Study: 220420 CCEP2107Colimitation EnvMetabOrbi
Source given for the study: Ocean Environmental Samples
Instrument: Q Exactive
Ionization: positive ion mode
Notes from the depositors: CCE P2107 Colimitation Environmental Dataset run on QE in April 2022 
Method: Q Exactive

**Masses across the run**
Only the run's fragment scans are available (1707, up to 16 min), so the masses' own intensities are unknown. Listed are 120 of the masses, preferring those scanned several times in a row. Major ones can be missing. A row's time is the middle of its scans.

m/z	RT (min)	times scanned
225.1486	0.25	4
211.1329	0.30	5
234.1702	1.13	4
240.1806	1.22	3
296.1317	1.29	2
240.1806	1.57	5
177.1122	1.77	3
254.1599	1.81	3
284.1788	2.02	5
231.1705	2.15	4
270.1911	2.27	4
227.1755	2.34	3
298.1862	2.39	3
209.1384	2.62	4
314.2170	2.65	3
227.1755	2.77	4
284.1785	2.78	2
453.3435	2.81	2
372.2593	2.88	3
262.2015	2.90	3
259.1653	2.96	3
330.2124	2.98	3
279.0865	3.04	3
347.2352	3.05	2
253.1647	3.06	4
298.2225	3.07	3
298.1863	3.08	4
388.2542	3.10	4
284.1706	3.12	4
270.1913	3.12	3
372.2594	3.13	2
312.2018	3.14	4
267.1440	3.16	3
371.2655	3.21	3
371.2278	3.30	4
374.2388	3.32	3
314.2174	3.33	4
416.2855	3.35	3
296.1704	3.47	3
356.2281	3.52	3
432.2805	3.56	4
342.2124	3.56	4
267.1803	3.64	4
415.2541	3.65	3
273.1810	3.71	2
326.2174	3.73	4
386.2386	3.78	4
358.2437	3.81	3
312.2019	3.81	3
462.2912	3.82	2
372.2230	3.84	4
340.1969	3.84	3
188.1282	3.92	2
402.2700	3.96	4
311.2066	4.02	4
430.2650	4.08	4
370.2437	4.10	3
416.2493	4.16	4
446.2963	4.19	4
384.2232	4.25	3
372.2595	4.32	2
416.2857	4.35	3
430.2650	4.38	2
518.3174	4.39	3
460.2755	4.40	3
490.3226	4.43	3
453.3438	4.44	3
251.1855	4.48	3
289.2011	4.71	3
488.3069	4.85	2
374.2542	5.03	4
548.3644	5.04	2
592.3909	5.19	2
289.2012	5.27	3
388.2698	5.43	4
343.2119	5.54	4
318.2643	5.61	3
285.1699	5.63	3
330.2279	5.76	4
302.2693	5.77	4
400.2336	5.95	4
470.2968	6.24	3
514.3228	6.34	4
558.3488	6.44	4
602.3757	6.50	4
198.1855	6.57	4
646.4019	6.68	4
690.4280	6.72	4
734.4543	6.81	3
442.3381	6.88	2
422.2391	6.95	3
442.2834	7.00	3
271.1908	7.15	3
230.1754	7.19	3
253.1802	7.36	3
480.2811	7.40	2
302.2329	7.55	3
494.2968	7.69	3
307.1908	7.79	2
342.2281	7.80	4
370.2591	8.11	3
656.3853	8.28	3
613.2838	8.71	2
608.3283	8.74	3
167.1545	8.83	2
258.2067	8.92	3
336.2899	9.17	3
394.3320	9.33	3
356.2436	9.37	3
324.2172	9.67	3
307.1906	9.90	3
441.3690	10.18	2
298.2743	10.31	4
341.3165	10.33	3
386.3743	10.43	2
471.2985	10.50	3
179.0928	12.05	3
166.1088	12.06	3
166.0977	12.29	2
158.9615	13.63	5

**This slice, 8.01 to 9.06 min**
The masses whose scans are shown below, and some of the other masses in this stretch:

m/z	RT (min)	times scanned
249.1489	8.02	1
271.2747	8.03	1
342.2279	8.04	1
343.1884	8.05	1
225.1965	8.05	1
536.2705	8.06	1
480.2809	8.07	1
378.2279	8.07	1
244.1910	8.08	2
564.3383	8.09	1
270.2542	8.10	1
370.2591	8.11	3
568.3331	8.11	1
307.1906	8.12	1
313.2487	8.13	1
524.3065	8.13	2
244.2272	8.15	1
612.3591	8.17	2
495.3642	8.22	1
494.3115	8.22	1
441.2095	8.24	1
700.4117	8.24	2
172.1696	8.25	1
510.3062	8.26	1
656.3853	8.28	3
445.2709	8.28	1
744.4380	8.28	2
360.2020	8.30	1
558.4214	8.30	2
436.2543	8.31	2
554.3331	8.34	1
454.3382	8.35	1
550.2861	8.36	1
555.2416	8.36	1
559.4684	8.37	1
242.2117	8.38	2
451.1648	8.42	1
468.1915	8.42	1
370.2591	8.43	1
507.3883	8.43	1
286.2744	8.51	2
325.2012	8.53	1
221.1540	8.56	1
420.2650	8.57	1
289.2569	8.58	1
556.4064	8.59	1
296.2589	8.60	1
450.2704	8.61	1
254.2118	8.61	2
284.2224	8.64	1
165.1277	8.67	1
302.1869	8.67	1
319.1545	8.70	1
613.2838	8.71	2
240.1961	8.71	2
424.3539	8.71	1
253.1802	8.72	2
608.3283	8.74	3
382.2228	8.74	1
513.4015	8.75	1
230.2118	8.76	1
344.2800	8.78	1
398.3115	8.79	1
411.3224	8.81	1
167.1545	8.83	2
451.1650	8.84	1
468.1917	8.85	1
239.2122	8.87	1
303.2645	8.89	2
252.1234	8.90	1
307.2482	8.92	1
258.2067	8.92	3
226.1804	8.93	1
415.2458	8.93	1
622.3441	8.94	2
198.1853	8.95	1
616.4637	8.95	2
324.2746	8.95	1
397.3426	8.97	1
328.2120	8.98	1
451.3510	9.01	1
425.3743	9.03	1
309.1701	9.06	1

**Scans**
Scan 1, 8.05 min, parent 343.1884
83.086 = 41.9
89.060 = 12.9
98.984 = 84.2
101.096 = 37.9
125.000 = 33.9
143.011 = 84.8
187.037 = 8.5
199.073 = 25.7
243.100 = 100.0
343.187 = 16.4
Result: [M+H]+ of C14H31O7P; best candidate, uncertain: bis(2-butoxyethyl) 2-hydroxyethyl phosphate, CCCCOCCOP(=O)(OCCO)OCCOCCCC.
Fragment ions:
  83.086 C6H11+
  89.060 C4H9O2+
  98.984 H4O4P+
  101.096 C6H13O+
  125.000 C2H6O4P+
  143.011 C2H8O5P+
  187.037 C4H12O6P+ (C10H20O lost)
  199.073 C6H16O5P+ (C8H16O2 lost)
  243.100 C8H20O6P+ (C6H12O lost)
  343.187 precursor
Ranked candidates for C14H31O7P [M+H]+:
  bis(2-butoxyethyl) 2-hydroxyethyl phosphate, CCCCOCCOP(=O)(OCCO)OCCOCCCC, p=0.63
  CCCCOCCOCCOP(=O)(O)OCCOCCCC (in silico), p=0.05
  something else, p=0.32

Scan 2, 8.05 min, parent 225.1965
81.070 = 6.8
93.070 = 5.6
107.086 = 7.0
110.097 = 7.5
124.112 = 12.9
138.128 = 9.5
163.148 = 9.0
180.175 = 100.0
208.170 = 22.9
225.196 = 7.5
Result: Ion formula C13H25N2O+; adduct and structure open.
Fragment ions:
  81.070 C6H9+ (C7H16N2O lost)
  93.070 C7H9+ (C6H16N2O lost)
  107.086 C8H11+ (C5H14N2O lost)
  110.097 C7H12N+ (C6H13NO lost)
  124.112 C8H14N+ (C5H11NO lost)
  138.128 C9H16N+ (C4H9NO lost)
  163.148 C12H19+ (CH6N2O lost)
  180.175 C12H22N+ (CH3NO lost)
  208.170 C13H22NO+ (NH3 lost)
  225.196 precursor

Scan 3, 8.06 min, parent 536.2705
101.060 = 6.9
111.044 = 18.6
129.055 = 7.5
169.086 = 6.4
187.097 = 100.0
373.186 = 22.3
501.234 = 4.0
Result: Likely formula C24H38O12 ([M+NH4]+, ion C24H42NO12+).
Fragment ions:
  101.060 C5H9O2+
  111.044 C6H7O2+
  129.055 C6H9O3+
  169.086 C9H13O3+
  187.097 C9H15O4+
  373.186 C18H29O8+ (C6H13NO4 lost)
  501.234 C24H37O11+ (H2O + NH3 lost)

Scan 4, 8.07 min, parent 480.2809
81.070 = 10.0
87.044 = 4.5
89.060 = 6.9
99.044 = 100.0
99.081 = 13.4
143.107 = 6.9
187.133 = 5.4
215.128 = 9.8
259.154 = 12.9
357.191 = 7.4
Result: Likely formula C22H38O10 ([M+NH4]+, ion C22H42NO10+).
Fragment ions:
  81.070 C6H9+
  87.044 C4H7O2+
  89.060 C4H9O2+
  99.044 C5H7O2+
  99.081 C6H11O+
  143.107 C8H15O2+
  187.133 C10H19O3+
  215.128 C11H19O4+
  259.154 C13H23O5+

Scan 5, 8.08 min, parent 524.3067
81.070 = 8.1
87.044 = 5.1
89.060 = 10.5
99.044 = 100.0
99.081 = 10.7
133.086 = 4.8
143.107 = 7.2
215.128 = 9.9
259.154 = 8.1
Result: Likely formula C24H42O11 ([M+NH4]+, ion C24H46NO11+).
Fragment ions:
  81.070 C6H9+
  87.044 C4H7O2+
  89.060 C4H9O2+
  99.044 C5H7O2+
  99.081 C6H11O+
  143.107 C8H15O2+
  215.128 C11H19O4+
  259.154 C13H23O5+

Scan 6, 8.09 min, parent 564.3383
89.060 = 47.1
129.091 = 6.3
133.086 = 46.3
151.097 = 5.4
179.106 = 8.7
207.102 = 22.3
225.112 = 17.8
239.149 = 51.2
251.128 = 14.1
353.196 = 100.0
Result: Ion formula probably C27H50NO11+.
Fragment ions:
  89.060 C4H9O2+
  129.091 C7H13O2+
  151.097 C6H15O4+
  179.106 C11H15O2+
  207.102 C12H15O3+
  225.112 C12H17O4+
  239.149 C10H23O6+
  251.128 C14H19O4+

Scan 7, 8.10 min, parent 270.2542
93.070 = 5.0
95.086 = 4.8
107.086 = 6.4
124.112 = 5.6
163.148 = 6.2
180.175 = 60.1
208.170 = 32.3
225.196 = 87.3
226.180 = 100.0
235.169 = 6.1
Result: Neutral losses: C2H7N to 225.196. Fragments with one fitting formula: 124.112 C8H14N+. No confident formula. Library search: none.

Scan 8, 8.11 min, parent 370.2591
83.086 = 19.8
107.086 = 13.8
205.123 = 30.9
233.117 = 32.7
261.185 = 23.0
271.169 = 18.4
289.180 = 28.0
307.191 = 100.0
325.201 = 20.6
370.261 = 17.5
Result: Likely formula C20H32O5 ([M+NH4]+, ion C20H36NO5+).
Fragment ions:
  83.086 C6H11+
  107.086 C8H11+
  261.185 C17H25O2+
  271.169 C18H23O2+
  289.180 C18H25O3+
  307.191 C18H27O4+
  325.201 C18H29O5+ (C2H7N lost)
  370.261 precursor

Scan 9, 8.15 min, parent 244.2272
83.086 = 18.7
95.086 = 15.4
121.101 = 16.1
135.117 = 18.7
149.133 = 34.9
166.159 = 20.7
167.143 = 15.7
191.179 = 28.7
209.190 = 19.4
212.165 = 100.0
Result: Ion formula C14H30NO2+; adduct and structure open.
Fragment ions:
  83.086 C6H11+ (C8H19NO2 lost)
  95.086 C7H11+
  121.101 C9H13+
  149.133 C11H17+
  166.159 C11H20N+
  167.143 C11H19O+
  191.179 C14H23+ (2 H2O + NH3 lost)
  209.190 C14H25O+ (H2O + NH3 lost)

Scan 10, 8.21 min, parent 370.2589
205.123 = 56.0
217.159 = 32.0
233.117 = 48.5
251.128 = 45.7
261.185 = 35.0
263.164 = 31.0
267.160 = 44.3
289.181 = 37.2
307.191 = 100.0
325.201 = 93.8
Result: Likely formula C20H32O5 ([M+NH4]+, ion C20H36NO5+).
Fragment ions:
  261.185 C17H25O2+
  267.160 C15H23O4+ (C5H13NO lost)
  289.181 C18H25O3+
  307.191 C18H27O4+
  325.201 C18H29O5+ (C2H7N lost)

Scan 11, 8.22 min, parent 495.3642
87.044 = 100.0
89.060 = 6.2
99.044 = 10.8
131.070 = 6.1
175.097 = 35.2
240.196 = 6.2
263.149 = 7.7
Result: Formula candidates: C24H51N2O8+, score 0.58. Top candidate: [M+NH4]+ of C24H47NO8. If C24H51N2O8+: assigned ions: 263.149 C12H23O6+, 240.196 C14H26NO2+, 175.097 C8H15O4+, 131.070 C6H11O3+, 99.044 C5H7O2+, 89.060 C4H9O2+, 87.044 C4H7O2+. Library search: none.

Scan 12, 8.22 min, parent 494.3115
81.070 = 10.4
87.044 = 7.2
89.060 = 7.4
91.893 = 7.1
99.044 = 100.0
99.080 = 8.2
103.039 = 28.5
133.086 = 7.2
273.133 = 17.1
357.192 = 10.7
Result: Ion formula probably C27H44NO7+.
Fragment ions:
  81.070 C6H9+
  87.044 C4H7O2+
  99.044 C5H7O2+
  99.080 C6H11O+
  103.039 C4H7O3+
  273.133 C13H21O6+
  357.192 C18H29O7+ (C9H15N lost)
Ranked candidates:
  COC(=O)CC1CC(O)C(O)C(C=CC(C)=CCC2OC(C)C(NC(=O)C=CC(C)C)CC2C)O1 as [M+H]+, p=0.07
  CC(=O)OC1CC2(C)C(CCC2C2(C)OCCO2)C2CC3OC34CC3(CCC4(C)C12)OCCO3 as [M+NH4]+, p=0.03
  something else, p=0.90

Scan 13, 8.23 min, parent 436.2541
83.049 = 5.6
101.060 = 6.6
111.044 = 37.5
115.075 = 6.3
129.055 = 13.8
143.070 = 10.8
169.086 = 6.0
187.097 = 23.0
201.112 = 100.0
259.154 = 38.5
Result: [M+NH4]+ of C20H34O9; probably (AA-BD)2 linear, O=C(O)CCCCC(=O)OCCCCOC(=O)CCCCC(=O)OCCCCO or a near isomer.
Fragment ions:
  83.049 C5H7O+
  101.060 C5H9O2+
  111.044 C6H7O2+
  115.075 C6H11O2+
  129.055 C6H9O3+
  143.070 C7H11O3+
  169.086 C9H13O3+
  187.097 C9H15O4+
  201.112 C10H17O4+
  259.154 C13H23O5+ (C7H15NO4 lost)

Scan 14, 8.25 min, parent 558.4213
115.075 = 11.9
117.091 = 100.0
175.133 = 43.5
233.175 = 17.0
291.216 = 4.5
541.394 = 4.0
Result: [M+NH4]+ of C27H56O10; best candidate, uncertain: PPG (9), CC(O)COC(C)COC(C)COC(C)COC(C)COC(C)COC(C)COC(C)COC(C)CO.
Fragment ions:
  115.075 C6H11O2+
  117.091 C6H13O2+
  175.133 C9H19O3+
  233.175 C12H25O4+
  291.216 C15H31O5+
  541.394 C27H57O10+ (NH3 lost)
Ranked candidates for C27H56O10 [M+NH4]+:
  PPG (9), CC(O)COC(C)COC(C)COC(C)COC(C)COC(C)COC(C)COC(C)COC(C)CO, p=0.67
  something else, p=0.33

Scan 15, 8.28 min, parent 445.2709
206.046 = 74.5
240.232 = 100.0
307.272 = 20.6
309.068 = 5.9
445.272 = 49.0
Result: [M+Na]+ of C20H42N2O5S; probably CCCCCCCCCCCC(=O)NCCC[N+](C)(C)CC(O)CS(=O)(=O)[O-] or a near isomer. Likely class: Fatty Acyls.
Fragment ions:
  240.232 C15H30NO+
  307.272 C17H36N2NaO+ (C3H6O4S lost)
  445.272 precursor

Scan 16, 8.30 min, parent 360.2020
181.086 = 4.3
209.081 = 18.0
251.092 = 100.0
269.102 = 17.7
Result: Ion formula C17H30NO7+; adduct and structure open. A better scan would help confirm this. Some main peaks are unassigned, so the spectrum may be mixed.

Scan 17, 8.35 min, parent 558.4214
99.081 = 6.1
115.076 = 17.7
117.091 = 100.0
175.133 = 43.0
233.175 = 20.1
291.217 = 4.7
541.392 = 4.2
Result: [M+NH4]+ of C27H56O10; best candidate, uncertain: PPG (9), CC(O)COC(C)COC(C)COC(C)COC(C)COC(C)COC(C)COC(C)COC(C)CO.
Fragment ions:
  99.081 C6H11O+
  115.076 C6H11O2+
  117.091 C6H13O2+
  175.133 C9H19O3+
  233.175 C12H25O4+
  291.217 C15H31O5+
Ranked candidates for C27H56O10 [M+NH4]+:
  PPG (9), CC(O)COC(C)COC(C)COC(C)COC(C)COC(C)COC(C)COC(C)COC(C)CO, p=0.67
  something else, p=0.33

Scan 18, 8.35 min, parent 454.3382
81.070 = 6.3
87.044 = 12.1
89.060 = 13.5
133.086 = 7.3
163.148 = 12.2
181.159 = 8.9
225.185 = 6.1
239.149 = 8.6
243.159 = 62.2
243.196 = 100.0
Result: Ion formula probably C22H48NO8+. This spectrum alone may not be enough to confirm it.
Fragment ions:
  81.070 C6H9+
  87.044 C4H7O2+
  89.060 C4H9O2+
  163.148 C12H19+
  181.159 C12H21O+
  225.185 C14H25O2+
  239.149 C10H23O6+
  243.159 C13H23O4+
  243.196 C14H27O3+

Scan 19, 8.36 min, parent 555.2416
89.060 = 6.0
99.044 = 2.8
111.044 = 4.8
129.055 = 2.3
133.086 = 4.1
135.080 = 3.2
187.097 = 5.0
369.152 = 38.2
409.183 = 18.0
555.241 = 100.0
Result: Likely formula C25H40O12 ([M+Na]+, ion C25H40NaO12+). A better scan would help confirm this.
Fragment ions:
  89.060 C4H9O2+
  99.044 C5H7O2+
  111.044 C6H7O2+
  129.055 C6H9O3+
  135.080 C9H11O+
  187.097 C9H15O4+
  369.152 C16H26NaO8+ (C9H14O4 lost)
  409.183 C19H30NaO8+ (C6H10O4 lost)
  555.241 precursor

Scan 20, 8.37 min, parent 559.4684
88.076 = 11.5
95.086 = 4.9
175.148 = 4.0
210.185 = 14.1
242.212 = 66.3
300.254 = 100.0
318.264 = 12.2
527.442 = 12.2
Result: Ion formula probably C31H63N2O6+.
Fragment ions:
  88.076 C4H10NO+
  95.086 C7H11+
  175.148 C13H19+
  210.185 C13H24NO+
  242.212 C14H28NO2+
  300.254 C17H34NO3+
  318.264 C17H36NO4+
  527.442 C30H59N2O5+ (CH4O lost)

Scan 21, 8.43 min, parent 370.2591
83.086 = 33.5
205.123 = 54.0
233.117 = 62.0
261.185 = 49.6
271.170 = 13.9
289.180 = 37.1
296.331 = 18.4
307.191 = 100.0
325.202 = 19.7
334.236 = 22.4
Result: Likely formula C20H32O5 ([M+NH4]+, ion C20H36NO5+).
Fragment ions:
  83.086 C6H11+
  261.185 C17H25O2+
  271.170 C18H23O2+
  289.180 C18H25O3+
  307.191 C18H27O4+
  325.202 C18H29O5+ (C2H7N lost)

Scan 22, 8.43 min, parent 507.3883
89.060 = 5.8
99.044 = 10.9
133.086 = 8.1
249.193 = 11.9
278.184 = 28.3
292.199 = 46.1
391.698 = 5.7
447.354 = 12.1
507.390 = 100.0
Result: Fragments with one fitting formula: 99.044 C5H7O2+, 89.060 C4H9O2+. No confident formula. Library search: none.

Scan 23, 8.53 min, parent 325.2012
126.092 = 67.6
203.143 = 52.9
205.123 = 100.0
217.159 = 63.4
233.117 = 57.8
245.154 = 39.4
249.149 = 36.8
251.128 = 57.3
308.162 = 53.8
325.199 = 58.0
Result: Fragments with one fitting formula: 126.092 C7H12NO+. No confident formula. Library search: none.

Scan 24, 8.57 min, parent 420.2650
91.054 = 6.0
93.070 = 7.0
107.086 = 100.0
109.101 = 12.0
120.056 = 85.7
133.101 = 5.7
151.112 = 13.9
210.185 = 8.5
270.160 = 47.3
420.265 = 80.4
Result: Ion formula probably C26H34N3O2+.
Fragment ions:
  91.054 C7H7+
  93.070 C7H9+
  107.086 C8H11+
  109.101 C8H13+
  120.056 C6H6N3+
  151.112 C10H15O+
  210.185 C13H24NO+
  270.160 C16H20N3O+ (C10H14O lost)
  420.265 precursor

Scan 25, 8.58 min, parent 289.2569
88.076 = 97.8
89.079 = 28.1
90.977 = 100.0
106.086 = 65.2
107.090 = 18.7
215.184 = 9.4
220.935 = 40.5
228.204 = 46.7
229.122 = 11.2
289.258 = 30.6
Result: Fragments with one fitting formula: 88.076 C4H10NO+. No confident formula. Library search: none.

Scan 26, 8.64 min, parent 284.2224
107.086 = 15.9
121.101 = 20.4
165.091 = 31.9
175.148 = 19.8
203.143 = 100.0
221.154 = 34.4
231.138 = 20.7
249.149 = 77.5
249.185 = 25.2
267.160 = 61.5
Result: Likely formula C16H26O3 ([M+NH4]+, ion C16H30NO3+).
Fragment ions:
  107.086 C8H11+ (C8H19NO3 lost)
  121.101 C9H13+ (C7H17NO3 lost)
  175.148 C13H19+
  203.143 C14H19O+
  221.154 C14H21O2+
  249.185 C16H25O2+ (H2O + NH3 lost)

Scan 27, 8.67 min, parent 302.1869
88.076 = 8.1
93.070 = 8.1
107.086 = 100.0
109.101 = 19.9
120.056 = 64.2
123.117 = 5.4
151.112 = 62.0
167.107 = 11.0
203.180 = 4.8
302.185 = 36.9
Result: Ion formula probably C17H24N3O2+.
Fragment ions:
  88.076 C4H10NO+
  93.070 C7H9+
  107.086 C8H11+ (C9H13N3O2 lost)
  109.101 C8H13+ (C9H11N3O2 lost)
  120.056 C6H6N3+ (C11H18O2 lost)
  123.117 C9H15+ (C8H9N3O2 lost)
  151.112 C10H15O+ (C7H9N3O lost)
  167.107 C10H15O2+ (C7H9N3 lost)
  203.180 C15H23+ (C2HN3O2 lost)
  302.185 precursor
Ranked candidates for C17H23N3O2 [M+H]+:
  CC12CCC(C(=O)N(CCC#N)CCC#N)(CC1=O)C2(C)C, p=0.46
  something else, p=0.54

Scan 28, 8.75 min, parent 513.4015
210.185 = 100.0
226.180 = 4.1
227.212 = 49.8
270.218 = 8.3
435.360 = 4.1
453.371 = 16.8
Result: Ion formula probably C27H53N4O5+.
Fragment ions:
  210.185 C13H24NO+
  226.180 C13H24NO2+
  227.212 C13H27N2O+
  270.218 C14H28N3O2+

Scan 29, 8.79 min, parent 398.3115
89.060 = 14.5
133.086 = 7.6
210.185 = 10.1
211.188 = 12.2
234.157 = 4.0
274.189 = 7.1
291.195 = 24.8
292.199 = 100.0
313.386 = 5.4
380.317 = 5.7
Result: Fragments with one fitting formula: 89.060 C4H9O2+. No confident formula. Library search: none.

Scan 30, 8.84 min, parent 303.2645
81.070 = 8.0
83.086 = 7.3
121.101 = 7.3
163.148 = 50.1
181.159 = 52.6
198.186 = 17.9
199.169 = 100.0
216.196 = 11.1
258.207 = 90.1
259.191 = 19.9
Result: Neutral losses: C2H7N to 258.207. Fragments with one fitting formula: 83.086 C6H11+, 81.070 C6H9+. Formula candidates: C16H35N2O3+, score 0.40. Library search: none.

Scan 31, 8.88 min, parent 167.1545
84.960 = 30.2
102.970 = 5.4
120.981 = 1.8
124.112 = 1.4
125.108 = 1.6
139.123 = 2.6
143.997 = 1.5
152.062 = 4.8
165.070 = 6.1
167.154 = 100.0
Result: Ion formula C10H19N2+; adduct and structure open. A better scan would help confirm this.

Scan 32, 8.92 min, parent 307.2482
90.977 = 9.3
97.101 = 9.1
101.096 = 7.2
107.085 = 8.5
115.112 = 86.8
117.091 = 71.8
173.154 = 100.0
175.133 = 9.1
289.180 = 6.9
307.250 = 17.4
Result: Likely formula C16H34O5 ([M+H]+, ion C16H35O5+). Likely class: Organooxygen compounds.
Fragment ions:
  97.101 C7H13+
  101.096 C6H13O+
  107.085 C8H11+
  115.112 C7H15O+ (C9H20O4 lost)
  117.091 C6H13O2+ (C10H22O3 lost)
  173.154 C10H21O2+ (C6H14O3 lost)
  175.133 C9H19O3+ (C7H16O2 lost)
  307.250 precursor

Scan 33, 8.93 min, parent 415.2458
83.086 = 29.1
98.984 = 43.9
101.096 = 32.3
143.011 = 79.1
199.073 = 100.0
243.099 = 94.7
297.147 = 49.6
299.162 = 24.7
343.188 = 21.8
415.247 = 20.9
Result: C18H39O8P, [M+H]+, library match (level 2). SMILES C(COP(=O)(OCCOCCCC)OCCOCCCC)OCCC(C)O.
Fragment ions:
  83.086 C6H11+
  98.984 H4O4P+
  101.096 C6H13O+
  143.011 C2H8O5P+
  199.073 C6H16O5P+
  243.099 C8H20O6P+ (C10H20O2 lost)
  297.147 C12H26O6P+ (C6H14O2 lost)
  299.162 C12H28O6P+ (C6H12O2 lost)
  343.188 C14H32O7P+ (C4H8O lost)
  415.247 precursor

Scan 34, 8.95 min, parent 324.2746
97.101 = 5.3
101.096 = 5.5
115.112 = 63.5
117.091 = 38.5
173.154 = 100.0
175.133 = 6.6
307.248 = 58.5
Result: Appears at about the same time as scan 32, and the two masses fit one molecule, C16H34O5, as [M+H]+ there and [M+NH4]+ here. So this ion is probably C16H38NO5+.
Fragment ions:
  97.101 C7H13+
  101.096 C6H13O+
  115.112 C7H15O+
  117.091 C6H13O2+
  173.154 C10H21O2+
  175.133 C9H19O3+
  307.248 C16H35O5+ (NH3 lost)
Ranked candidates for C16H34O5 [M+NH4]+:
  CCCCOCC(C)OCC(C)OCC(C)OCC(C)O, p=0.45
  3-[3-[3-(3-butoxypropoxy)propoxy]propoxy]propan-1-ol, CCCCOCCCOCCCOCCCOCCCO, p=0.16
  2-[2-[2-(2-butoxypropoxy)propoxy]propoxy]propan-1-ol, CCCCOC(C)COC(C)COC(C)COC(C)CO, p=0.04
  something else, p=0.35

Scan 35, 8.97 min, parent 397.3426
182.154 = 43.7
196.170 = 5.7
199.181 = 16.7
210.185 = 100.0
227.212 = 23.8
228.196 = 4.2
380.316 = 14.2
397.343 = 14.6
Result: Ion formula probably C23H45N2O3+.
Fragment ions:
  182.154 C11H20NO+
  196.170 C12H22NO+
  199.181 C11H23N2O+ (C12H22O2 lost)
  210.185 C13H24NO+ (C10H21NO2 lost)
  227.212 C13H27N2O+ (C10H18O2 lost)
  228.196 C13H26NO2+ (C10H19NO lost)
  380.316 C23H42NO3+ (NH3 lost)
  397.343 precursor

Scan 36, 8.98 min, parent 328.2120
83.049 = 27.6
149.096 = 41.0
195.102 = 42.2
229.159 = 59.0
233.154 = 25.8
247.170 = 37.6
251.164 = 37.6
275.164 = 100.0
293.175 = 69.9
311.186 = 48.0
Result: Ion formula C17H30NO5+; adduct and structure open.
Fragment ions:
  83.049 C5H7O+
  149.096 C10H13O+ (C7H17NO4 lost)
  195.102 C11H15O3+ (C6H15NO2 lost)
  229.159 C16H21O+
  233.154 C15H21O2+
  247.170 C16H23O2+
  251.164 C15H23O3+ (C2H7NO2 lost)
  275.164 C17H23O3+ (2 H2O + NH3 lost)
  293.175 C17H25O4+ (H2O + NH3 lost)
  311.186 C17H27O5+ (NH3 lost)

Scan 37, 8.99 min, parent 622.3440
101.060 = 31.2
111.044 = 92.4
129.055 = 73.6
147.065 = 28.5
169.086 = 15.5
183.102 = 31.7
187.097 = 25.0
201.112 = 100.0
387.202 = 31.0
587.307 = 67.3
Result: Likely formula C29H48O13 ([M+NH4]+, ion C29H52NO13+).
Fragment ions:
  101.060 C5H9O2+
  111.044 C6H7O2+
  129.055 C6H9O3+
  147.065 C6H11O4+
  169.086 C9H13O3+
  183.102 C10H15O3+
  187.097 C9H15O4+
  201.112 C10H17O4+
  387.202 C19H31O8+
  587.307 C29H47O12+ (H2O + NH3 lost)

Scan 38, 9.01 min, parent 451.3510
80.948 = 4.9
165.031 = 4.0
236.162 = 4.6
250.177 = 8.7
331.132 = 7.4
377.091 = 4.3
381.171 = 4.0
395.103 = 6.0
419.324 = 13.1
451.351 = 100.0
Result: Ion formula probably C24H48N2NaO4+.

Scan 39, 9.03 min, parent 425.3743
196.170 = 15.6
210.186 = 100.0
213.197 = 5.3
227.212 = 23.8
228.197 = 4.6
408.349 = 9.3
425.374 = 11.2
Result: Ion formula probably C25H49N2O3+.
Fragment ions:
  196.170 C12H22NO+
  210.186 C13H24NO+
  213.197 C12H25N2O+
  227.212 C13H27N2O+ (C12H22O2 lost)
  228.197 C13H26NO2+ (C12H23NO lost)
  425.374 precursor

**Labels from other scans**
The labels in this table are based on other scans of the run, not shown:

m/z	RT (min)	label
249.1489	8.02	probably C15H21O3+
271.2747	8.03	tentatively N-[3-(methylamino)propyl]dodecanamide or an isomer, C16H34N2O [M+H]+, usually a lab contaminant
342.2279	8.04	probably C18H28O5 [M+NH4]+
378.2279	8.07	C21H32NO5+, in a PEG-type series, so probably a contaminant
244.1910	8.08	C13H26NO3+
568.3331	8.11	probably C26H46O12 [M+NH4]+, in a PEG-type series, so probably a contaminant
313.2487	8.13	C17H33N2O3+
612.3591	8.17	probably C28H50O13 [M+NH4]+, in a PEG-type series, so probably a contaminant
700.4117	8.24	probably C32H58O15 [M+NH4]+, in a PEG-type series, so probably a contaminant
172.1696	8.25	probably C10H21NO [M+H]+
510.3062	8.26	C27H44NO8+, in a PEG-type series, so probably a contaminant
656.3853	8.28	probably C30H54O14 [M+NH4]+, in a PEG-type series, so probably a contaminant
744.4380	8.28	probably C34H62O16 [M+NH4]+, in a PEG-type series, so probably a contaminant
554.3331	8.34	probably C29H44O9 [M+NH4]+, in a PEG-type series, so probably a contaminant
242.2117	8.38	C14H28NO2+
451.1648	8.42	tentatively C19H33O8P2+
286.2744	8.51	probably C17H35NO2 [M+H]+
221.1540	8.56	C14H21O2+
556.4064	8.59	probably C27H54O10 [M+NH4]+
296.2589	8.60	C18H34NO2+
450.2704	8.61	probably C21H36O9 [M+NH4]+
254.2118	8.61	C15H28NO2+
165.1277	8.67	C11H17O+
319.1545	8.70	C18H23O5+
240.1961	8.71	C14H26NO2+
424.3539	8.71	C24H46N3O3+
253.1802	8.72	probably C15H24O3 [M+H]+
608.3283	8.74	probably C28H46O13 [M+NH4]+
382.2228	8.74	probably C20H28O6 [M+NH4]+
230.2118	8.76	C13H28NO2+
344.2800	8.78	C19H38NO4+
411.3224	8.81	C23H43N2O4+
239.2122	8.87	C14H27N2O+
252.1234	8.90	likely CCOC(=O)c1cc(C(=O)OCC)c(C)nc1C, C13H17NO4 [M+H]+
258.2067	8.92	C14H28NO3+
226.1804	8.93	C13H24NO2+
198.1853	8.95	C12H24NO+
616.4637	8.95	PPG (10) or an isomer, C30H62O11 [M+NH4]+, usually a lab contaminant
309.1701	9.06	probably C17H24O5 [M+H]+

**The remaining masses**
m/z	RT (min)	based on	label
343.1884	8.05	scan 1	tentatively bis(2-butoxyethyl) 2-hydroxyethyl phosphate, C14H31O7P [M+H]+, usually a lab contaminant
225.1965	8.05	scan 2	C13H25N2O+
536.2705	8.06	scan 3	probably C24H38O12 [M+NH4]+
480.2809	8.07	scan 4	probably C22H38O10 [M+NH4]+, in a PEG-type series, so probably a contaminant
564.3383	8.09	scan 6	tentatively C27H50NO11+
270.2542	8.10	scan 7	not assigned
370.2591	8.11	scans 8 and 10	probably C20H32O5 [M+NH4]+
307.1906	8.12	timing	probably [M+H-H2O]+ of the molecule that gives 342.2279 (C18H28O5)
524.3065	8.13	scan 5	probably C24H42O11 [M+NH4]+, in a PEG-type series, so probably a contaminant
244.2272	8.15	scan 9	C14H30NO2+
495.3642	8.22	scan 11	not assigned
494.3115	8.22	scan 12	tentatively C27H44NO7+
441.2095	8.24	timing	probably [M+Na]+ of the molecule that gives 436.2543 (likely (AA-BD)2 linear or an isomer), usually a lab contaminant
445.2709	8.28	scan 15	likely CCCCCCCCCCCC(=O)NCCC[N+](C)(C)CC(O)CS(=O)(=O)[O-] or an isomer, C20H42N2O5S [M+Na]+, usually a lab contaminant
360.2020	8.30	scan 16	probably C17H30NO7+ (the spectrum may be mixed)
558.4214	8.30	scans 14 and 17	tentatively PPG (9), C27H56O10 [M+NH4]+, usually a lab contaminant
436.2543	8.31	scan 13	likely (AA-BD)2 linear or an isomer, C20H34O9 [M+NH4]+, usually a lab contaminant
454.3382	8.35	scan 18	tentatively C22H48NO8+
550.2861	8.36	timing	probably [M+NH4]+ of the molecule that gives 555.2416 (C25H40O12)
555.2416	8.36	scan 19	probably C25H40O12 [M+Na]+
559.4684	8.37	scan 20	tentatively C31H63N2O6+
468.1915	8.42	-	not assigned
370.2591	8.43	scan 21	probably C20H32O5 [M+NH4]+
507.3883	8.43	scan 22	not assigned
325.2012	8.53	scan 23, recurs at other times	not assigned (perhaps background, or a peak's tail)
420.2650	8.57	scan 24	tentatively C26H34N3O2+
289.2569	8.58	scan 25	not assigned
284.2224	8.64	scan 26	probably C16H26O3 [M+NH4]+
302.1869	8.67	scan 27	tentatively C17H24N3O2+
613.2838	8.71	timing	probably [M+Na]+ of the molecule that gives 608.3283 (C28H46O13)
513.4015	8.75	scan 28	tentatively C27H53N4O5+
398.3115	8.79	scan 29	not assigned
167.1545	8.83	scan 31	probably C10H19N2+
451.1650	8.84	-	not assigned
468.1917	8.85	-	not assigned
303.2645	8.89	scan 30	not assigned
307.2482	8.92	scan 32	probably C16H34O5 [M+H]+
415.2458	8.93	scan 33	putatively CCCCOCCOP(=O)(OCCOCCCC)OCCOCCC(C)O, C18H39O8P [M+H]+, usually a lab contaminant
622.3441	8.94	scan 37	probably C29H48O13 [M+NH4]+
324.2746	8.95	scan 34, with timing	probably [M+NH4]+ of the molecule that gives 307.2482 (C16H34O5)
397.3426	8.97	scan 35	tentatively C23H45N2O3+
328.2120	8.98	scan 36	C17H30NO5+
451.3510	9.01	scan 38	tentatively C24H48N2NaO4+
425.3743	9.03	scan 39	tentatively C25H49N2O3+

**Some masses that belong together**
- At 8.04 min, 2 masses probably come from one molecule, C18H28O5: 342.2279 [M+NH4]+ and 307.1906 [M+H-H2O]+.
- At 8.31 min, 2 masses probably come from one molecule, likely (AA-BD)2 linear or an isomer (C20H34O9), usually a lab contaminant: 436.2543 [M+NH4]+ and 441.2095 [M+Na]+.
- At 8.36 min, 2 masses probably come from one molecule, C25H40O12: 555.2416 [M+Na]+ and 550.2861 [M+NH4]+.
- At 8.74 min, 2 masses probably come from one molecule, C28H46O13: 608.3283 [M+NH4]+ and 613.2838 [M+Na]+.
- At 8.92 min, 2 masses probably come from one molecule, C16H34O5: 307.2482 [M+H]+ and 324.2746 [M+NH4]+.